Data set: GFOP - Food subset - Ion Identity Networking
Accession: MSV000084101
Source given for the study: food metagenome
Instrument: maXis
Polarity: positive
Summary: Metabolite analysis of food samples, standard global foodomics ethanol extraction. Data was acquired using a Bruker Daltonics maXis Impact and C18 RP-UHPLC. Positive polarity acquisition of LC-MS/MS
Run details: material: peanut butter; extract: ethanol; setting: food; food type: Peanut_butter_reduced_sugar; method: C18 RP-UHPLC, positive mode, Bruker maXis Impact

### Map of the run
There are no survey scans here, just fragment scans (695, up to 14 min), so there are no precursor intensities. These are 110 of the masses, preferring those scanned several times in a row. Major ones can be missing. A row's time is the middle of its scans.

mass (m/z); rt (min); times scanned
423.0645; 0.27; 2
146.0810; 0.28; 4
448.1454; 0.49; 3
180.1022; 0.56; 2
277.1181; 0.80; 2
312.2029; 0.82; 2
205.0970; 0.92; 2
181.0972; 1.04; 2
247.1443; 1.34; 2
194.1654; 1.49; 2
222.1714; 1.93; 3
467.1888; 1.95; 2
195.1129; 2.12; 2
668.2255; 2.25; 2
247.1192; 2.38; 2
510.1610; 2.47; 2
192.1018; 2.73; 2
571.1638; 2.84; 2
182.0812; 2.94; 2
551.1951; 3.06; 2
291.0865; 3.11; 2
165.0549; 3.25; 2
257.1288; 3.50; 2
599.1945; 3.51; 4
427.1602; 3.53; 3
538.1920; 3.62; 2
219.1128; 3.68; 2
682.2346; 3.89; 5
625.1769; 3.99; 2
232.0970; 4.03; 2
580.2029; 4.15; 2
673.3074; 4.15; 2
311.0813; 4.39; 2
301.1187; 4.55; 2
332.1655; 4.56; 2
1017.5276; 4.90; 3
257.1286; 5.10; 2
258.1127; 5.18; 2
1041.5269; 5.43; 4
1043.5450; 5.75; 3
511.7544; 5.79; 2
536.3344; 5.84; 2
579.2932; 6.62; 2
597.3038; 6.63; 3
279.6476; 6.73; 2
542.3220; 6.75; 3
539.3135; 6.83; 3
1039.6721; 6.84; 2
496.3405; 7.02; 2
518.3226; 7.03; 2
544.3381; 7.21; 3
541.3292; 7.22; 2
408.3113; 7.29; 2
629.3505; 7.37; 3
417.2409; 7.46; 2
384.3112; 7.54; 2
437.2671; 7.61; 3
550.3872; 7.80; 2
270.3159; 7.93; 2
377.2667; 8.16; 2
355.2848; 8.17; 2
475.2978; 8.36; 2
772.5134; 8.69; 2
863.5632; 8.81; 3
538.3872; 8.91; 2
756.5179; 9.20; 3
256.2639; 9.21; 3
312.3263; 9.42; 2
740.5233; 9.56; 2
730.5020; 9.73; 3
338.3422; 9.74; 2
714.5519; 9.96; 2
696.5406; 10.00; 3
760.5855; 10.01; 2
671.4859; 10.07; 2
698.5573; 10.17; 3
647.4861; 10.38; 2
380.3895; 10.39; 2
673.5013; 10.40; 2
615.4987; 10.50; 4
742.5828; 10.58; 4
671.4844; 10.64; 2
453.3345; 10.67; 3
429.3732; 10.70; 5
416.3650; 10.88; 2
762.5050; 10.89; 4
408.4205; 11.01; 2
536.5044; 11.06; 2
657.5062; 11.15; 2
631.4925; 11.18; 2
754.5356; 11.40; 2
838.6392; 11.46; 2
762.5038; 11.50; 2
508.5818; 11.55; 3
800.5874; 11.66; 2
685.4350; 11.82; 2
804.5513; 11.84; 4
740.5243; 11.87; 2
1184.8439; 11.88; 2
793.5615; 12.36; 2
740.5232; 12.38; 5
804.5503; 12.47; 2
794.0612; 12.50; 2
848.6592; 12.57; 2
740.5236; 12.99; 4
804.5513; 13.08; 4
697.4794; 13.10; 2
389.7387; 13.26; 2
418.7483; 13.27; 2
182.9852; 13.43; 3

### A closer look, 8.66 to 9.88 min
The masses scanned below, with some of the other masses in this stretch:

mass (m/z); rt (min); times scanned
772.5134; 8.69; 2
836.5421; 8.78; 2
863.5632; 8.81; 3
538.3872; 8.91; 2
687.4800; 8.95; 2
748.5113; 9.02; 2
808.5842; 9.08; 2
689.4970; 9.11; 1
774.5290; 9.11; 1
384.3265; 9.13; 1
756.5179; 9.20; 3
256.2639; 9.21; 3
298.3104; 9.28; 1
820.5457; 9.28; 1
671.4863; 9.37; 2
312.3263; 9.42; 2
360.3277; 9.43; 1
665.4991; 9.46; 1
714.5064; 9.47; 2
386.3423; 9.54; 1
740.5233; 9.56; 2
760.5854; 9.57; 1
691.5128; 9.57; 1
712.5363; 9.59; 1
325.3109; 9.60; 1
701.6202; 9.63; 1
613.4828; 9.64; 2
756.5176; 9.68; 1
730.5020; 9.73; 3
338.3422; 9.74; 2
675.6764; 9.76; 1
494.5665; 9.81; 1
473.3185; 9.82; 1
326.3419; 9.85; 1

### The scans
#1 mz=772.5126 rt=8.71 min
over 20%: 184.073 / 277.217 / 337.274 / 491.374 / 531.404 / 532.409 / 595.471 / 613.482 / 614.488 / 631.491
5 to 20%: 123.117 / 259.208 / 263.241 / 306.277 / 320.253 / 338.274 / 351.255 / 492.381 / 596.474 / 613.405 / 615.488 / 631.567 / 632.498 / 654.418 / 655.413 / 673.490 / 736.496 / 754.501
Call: Ion formula probably C41H75NO10P+. Confidence 0.60.
Annotated peaks:
- 754.501 C41H73NO9P+ (H2O lost)
- 655.413 C39H60O6P+
- 632.498 C39H68O6+•
- 631.491 C39H67O6+ (C2H8NO4P lost)
- 613.405 C30H62O10P+ (C11H13N lost)
- 531.404 C33H55O5+
- 492.381 C26H55NO5P+
- 491.374 C30H51O5+
- 351.255 C24H33NO+•
- 337.274 C21H37O3+
- 277.217 C18H29O2+
- 184.073 C5H15NO4P+
- 123.117 C9H15+

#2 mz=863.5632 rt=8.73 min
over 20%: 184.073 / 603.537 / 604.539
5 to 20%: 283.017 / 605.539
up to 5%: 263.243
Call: C45H84O13P+; most likely C45H83O13P as [M+H]+. No structure assigned. Confidence 0.95.
Annotated peaks:
- 603.537 C39H71O4+

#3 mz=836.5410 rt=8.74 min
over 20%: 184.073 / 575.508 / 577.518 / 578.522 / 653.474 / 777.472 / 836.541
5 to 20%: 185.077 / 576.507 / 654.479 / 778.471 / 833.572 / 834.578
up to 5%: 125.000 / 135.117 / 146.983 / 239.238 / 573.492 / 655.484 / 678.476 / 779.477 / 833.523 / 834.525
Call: C46H79NO10P+; most likely C46H78NO10P as [M+H]+. No structure assigned. A better scan would help confirm this. Confidence 0.89.
Annotated peaks:
- 836.541 precursor
- 777.472 C43H70O10P+ (C3H9N lost)
- 653.474 C34H70O9P+ (C12H9NO lost)
- 577.518 C37H69O4+
- 575.508 C40H65NO+•
- 184.073 C5H15NO4P+

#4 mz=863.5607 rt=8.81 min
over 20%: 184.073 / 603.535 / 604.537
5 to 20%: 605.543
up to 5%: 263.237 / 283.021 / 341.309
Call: C45H84O13P+; most likely C45H83O13P as [M+H]+. No structure assigned. Confidence 0.96. Class: Glycerophospholipids.
Annotated peaks:
- 603.535 C39H71O4+
- 283.021 C8H12O9P+

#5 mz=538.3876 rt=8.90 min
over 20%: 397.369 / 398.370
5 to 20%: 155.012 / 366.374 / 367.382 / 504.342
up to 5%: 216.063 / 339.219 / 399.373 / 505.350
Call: Fragments are those of a lysophosphatidylethanolamine. Mass fits LPE 22:0, C27H56NO7P, as [M+H]+.
Annotated peaks:
- 397.369 C25H49O3+ (C2H8NO4P lost)
- 366.374 C24H48NO+ (C3H9O6P lost)
- 216.063 C5H15NO6P+

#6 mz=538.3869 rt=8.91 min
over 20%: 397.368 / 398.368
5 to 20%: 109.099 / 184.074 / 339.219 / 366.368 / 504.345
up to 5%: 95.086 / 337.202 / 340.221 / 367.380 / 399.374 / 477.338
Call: Composition C27H57NO7P+; not identified further. Confidence 1.00.
Annotated peaks:
- 504.345 C26H51NO6P+
- 397.368 C25H49O3+ (C2H8NO4P lost)
- 184.074 C5H15NO4P+
- 95.086 C7H11+

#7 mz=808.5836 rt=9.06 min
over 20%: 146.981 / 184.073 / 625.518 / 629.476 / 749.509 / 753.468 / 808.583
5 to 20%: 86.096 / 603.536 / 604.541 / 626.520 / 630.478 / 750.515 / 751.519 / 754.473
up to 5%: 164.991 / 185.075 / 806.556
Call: Composition C44H84NNaO8P+; not identified further. A better scan would help confirm this. Confidence 0.93.
Annotated peaks:
- 808.583 precursor
- 749.509 C41H75NaO8P+ (C3H9N lost)
- 603.536 C39H71O4+
- 146.981 C2H5NaO4P+
- 86.096 C5H12N+

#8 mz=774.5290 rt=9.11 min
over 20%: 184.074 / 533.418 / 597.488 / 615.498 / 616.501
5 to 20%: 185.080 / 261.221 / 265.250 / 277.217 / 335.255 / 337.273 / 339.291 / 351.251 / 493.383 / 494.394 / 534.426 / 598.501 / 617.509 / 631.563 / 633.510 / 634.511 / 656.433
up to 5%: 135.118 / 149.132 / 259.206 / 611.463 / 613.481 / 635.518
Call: Ion formula probably C41H77NO10P+. Confidence 0.77.
Annotated peaks:
- 635.518 C39H72O4P+ (C2H5NO6 lost)
- 633.510 C39H69O6+ (C2H8NO4P lost)
- 615.498 C39H67O5+
- 598.501 C35H68NO6+ (C6H9O4P lost)
- 597.488 C39H65O4+
- 534.426 C29H61NO5P+
- 533.418 C33H57O5+
- 351.251 C21H35O4+
- 339.291 C24H37N+•
- 337.273 C21H37O3+
- 277.217 C18H29O2+
- 261.221 C18H29O+
- 259.206 C18H27O+
- 184.074 C5H15NO4P+

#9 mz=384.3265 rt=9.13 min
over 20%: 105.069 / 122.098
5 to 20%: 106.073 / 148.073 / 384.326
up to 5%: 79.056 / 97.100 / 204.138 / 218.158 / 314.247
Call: Tentative formulas, best first: C26H42NO+ 0.77. If right, neutral C26H41NO, [M+H]+. Under C26H42NO+: fragments: 204.138 C13H18NO+, 105.069 C8H9+.

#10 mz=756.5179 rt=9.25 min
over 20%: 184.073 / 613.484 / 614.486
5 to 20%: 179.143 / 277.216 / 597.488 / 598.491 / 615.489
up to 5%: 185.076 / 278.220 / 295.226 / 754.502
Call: Ion formula probably C41H75NO9P+. Confidence 0.65.
Annotated peaks:
- 613.484 C39H65O5+
- 597.488 C39H65O4+
- 277.216 C18H29O2+
- 184.073 C5H15NO4P+
- 179.143 C12H19O+

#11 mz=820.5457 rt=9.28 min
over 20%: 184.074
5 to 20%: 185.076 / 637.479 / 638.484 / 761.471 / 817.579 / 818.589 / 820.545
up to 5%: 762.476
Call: Composition C44H80NNaO9P+; not identified further. Confidence 0.94.
Annotated peaks:
- 820.545 precursor
- 761.471 C41H71NaO9P+ (C3H9N lost)

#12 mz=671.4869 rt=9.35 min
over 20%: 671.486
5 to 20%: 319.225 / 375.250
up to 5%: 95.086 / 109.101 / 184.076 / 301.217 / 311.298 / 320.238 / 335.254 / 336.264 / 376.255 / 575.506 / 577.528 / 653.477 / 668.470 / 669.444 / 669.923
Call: Ion formula probably C39H68NaO7+. Confidence 0.75.
Annotated peaks:
- 671.486 precursor
- 653.477 C39H66NaO6+ (H2O lost)
- 375.250 C21H36NaO4+
- 319.225 C18H32NaO3+
- 301.217 C20H29O2+
- 109.101 C8H13+
- 95.086 C7H11+

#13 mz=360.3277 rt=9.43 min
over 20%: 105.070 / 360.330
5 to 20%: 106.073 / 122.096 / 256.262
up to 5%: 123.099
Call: [M+H]+ of C24H41NO; probably C16 0 N-Acyl 2-phenylethylamine, CCCCCCCCCCCCCCCC(=O)NCCc1ccccc1 or a near isomer. Confidence 0.80. Class: Fatty Acyls.
Annotated peaks:
- 360.330 precursor
- 256.262 C16H34NO+ (C8H8 lost)
- 122.096 C8H12N+
- 105.070 C8H9+

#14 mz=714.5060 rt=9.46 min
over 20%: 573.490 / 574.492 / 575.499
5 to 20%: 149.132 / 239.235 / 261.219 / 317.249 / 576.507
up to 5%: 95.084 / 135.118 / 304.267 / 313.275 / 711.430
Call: Fragments are those of a phosphatidylethanolamine. Mass fits PE 34:3, C39H72NO8P, as [M+H]+. Only the total of carbons and double bonds is known.
Annotated peaks:
- 149.132 C11H17+

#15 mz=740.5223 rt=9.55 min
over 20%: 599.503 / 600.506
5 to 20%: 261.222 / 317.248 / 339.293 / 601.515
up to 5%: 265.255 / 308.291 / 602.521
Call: phosphatidylethanolamine; PE 36:4; C41H74NO8P; [M+H]+. Sum composition; the individual chains are not resolved.
Annotated peaks:
- 599.503 C39H67O4+ (C2H8NO4P lost)
- 317.248 C21H33O2+
- 261.222 C18H29O+

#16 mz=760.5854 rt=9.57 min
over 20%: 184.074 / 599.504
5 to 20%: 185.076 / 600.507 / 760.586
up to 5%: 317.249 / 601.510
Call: Level 3: PC 34:1 | C42H82NO8P | [M+H]+.
Annotated peaks:
- 599.504 C39H67O4+
- 184.074 C5H15NO4P+

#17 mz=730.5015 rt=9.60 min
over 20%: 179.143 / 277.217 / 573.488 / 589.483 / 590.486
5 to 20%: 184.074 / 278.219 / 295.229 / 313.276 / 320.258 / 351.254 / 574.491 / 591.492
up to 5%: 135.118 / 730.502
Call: Composition C39H73NO9P+; not identified further. Confidence 0.94.
Annotated peaks:
- 730.502 precursor
- 589.483 C37H65O5+ (C2H8NO4P lost)
- 573.488 C37H65O4+ (C2H8NO5P lost)
- 320.258 C20H34NO2+
- 277.217 C18H29O2+
- 184.074 C5H15NO4P+
- 179.143 C12H19O+

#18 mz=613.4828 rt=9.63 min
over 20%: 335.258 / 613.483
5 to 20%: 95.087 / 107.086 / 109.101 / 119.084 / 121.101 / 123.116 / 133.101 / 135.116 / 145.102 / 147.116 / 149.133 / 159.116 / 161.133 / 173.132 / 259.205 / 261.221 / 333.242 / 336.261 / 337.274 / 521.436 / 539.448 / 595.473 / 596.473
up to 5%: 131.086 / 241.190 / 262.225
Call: C39H65O5+; most likely C39H64O5 as [M+H]+. No structure assigned. Confidence 0.95. Class: Glycerolipids.
Annotated peaks:
- 613.483 precursor
- 595.473 C39H63O4+ (H2O lost)
- 539.448 C36H59O3+ (C3H6O2 lost)
- 521.436 C36H57O2+ (C3H8O3 lost)
- 337.274 C21H37O3+
- 335.258 C21H35O3+
- 333.242 C21H33O3+
- 261.221 C18H29O+
- 259.205 C18H27O+
- 173.132 C13H17+
- 161.133 C12H17+
- 159.116 C12H15+
- 147.116 C11H15+
- 145.102 C11H13+
- 135.116 C10H15+
- 133.101 C10H13+
- 131.086 C10H11+
- 123.116 C9H15+
- 121.101 C9H13+
- 109.101 C8H13+
- 107.086 C8H11+

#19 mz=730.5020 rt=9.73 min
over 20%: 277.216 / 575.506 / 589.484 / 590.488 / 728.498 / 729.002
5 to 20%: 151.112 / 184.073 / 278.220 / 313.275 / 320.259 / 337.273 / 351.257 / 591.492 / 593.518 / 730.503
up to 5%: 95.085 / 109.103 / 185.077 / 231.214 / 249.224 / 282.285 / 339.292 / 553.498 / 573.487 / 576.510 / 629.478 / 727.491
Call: Composition C39H73NO9P+; not identified further. Confidence 0.94. Class: Glycerophospholipids.
Annotated peaks:
- 730.503 precursor
- 629.478 C39H65O6+
- 590.488 C33H69NO5P+ (C6H4O4 lost)
- 589.484 C37H65O5+ (C2H8NO4P lost)
- 573.487 C37H65O4+ (C2H8NO5P lost)
- 337.273 C21H37O3+
- 320.259 C20H34NO2+
- 313.275 C19H37O3+
- 277.216 C18H29O2+
- 184.073 C5H15NO4P+
- 151.112 C10H15O+

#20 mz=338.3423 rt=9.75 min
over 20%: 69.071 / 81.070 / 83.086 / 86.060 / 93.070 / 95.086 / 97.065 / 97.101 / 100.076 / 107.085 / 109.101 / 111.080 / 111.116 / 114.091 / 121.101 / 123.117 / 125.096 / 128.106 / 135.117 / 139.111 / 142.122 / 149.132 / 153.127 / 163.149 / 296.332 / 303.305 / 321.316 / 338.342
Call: C22H43NO, seen as [M+H]+: FA 22:1 amide. The chain is known only by its carbons and double bonds.
Annotated peaks:
- 338.342 precursor
- 321.316 C22H41O+ (NH3 lost)
- 303.305 C22H39+ (H2O + NH3 lost)
- 163.149 C12H19+
- 153.127 C10H17O+ (C12H27N lost)
- 149.132 C11H17+
- 142.122 C8H16NO+ (C14H28 lost)
- 139.111 C9H15O+ (C13H29N lost)
- 135.117 C10H15+
- 128.106 C7H14NO+
- 125.096 C8H13O+
- 123.117 C9H15+
- 121.101 C9H13+
- 114.091 C6H12NO+
- 111.116 C8H15+
- 111.080 C7H11O+
- 109.101 C8H13+
- 107.085 C8H11+
- 100.076 C5H10NO+
- 97.101 C7H13+
- 97.065 C6H9O+
- 95.086 C7H11+
- 93.070 C7H9+
- 86.060 C4H8NO+
- 83.086 C6H11+
- 81.070 C6H9+
- 69.071 C5H9+

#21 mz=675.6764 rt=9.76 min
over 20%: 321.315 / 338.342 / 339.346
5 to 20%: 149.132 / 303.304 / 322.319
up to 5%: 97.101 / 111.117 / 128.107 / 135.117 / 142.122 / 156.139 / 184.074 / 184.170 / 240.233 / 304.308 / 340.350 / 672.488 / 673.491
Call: Appears at about the same time as scan 20, and the two masses fit one molecule, C22H43NO, as [M+H]+ there and [2M+H]+ here. So this ion is probably C44H87N2O2+.
Annotated peaks:
- 338.342 C22H44NO+
- 321.315 C22H41O+
- 303.304 C22H39+
- 149.132 C11H17+
- 142.122 C8H16NO+
- 135.117 C10H15+

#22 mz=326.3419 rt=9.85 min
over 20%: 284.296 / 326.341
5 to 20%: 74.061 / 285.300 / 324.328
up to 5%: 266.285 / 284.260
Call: C21H44NO+; most likely C21H43NO as [M+H]+. No structure assigned. Confidence 0.96.
Annotated peaks:
- 326.341 precursor
- 284.296 C18H38NO+ (C3H6 lost)
- 266.285 C18H36N+ (C3H8O lost)
Ranked candidates for C21H43NO [M+H]+:
- N-propan-2-yloctadecanamide, CCCCCCCCCCCCCCCCCC(=O)NC(C)C (33%)
- 16-methyl-N-propan-2-ylheptadecanamide, CC(C)CCCCCCCCCCCCCCC(=O)NC(C)C (3%)
- something else (64%)

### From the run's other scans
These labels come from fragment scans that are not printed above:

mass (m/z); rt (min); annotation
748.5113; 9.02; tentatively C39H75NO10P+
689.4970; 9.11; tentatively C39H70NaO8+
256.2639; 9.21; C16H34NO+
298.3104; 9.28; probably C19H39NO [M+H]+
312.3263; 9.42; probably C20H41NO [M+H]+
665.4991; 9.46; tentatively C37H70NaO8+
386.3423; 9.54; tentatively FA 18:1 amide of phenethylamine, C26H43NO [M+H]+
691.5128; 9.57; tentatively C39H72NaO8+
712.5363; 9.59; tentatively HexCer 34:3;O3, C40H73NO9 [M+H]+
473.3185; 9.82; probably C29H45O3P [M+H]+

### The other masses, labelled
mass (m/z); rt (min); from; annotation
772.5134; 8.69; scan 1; tentatively C41H75NO10P+
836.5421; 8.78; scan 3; probably C46H78NO10P [M+H]+
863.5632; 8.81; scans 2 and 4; probably C45H83O13P [M+H]+
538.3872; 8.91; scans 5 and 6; LPE 22:0, C27H56NO7P [M+H]+
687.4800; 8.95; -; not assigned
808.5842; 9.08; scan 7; probably C44H84NNaO8P+
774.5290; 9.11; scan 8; tentatively C41H77NO10P+
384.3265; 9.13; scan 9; not assigned
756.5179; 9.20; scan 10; tentatively C41H75NO9P+
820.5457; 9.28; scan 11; C44H80NNaO9P+
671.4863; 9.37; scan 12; tentatively C39H68NaO7+
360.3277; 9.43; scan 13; likely C16 0 N-Acyl 2-phenylethylamine or an isomer, C24H41NO [M+H]+
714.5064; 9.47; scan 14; PE 34:3, C39H72NO8P [M+H]+
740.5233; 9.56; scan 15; PE 36:4, C41H74NO8P [M+H]+
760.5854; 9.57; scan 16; PC 34:1, C42H82NO8P [M+H]+
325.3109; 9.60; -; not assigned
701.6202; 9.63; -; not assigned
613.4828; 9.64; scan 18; probably C39H64O5 [M+H]+
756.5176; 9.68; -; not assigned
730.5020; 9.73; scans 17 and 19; C39H73NO9P+
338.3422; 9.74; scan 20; putatively FA 22:1 amide, C22H43NO [M+H]+, usually a lab contaminant
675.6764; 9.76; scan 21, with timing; probably [2M+H]+ of the molecule that gives 338.3422 (putatively FA 22:1 amide), usually a lab contaminant
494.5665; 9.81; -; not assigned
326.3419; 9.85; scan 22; probably C21H43NO [M+H]+

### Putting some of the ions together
- At 9.74 min, 2 masses probably come from one molecule, putatively FA 22:1 amide (C22H43NO), usually a lab contaminant: 338.3422 [M+H]+ and 675.6764 [2M+H]+.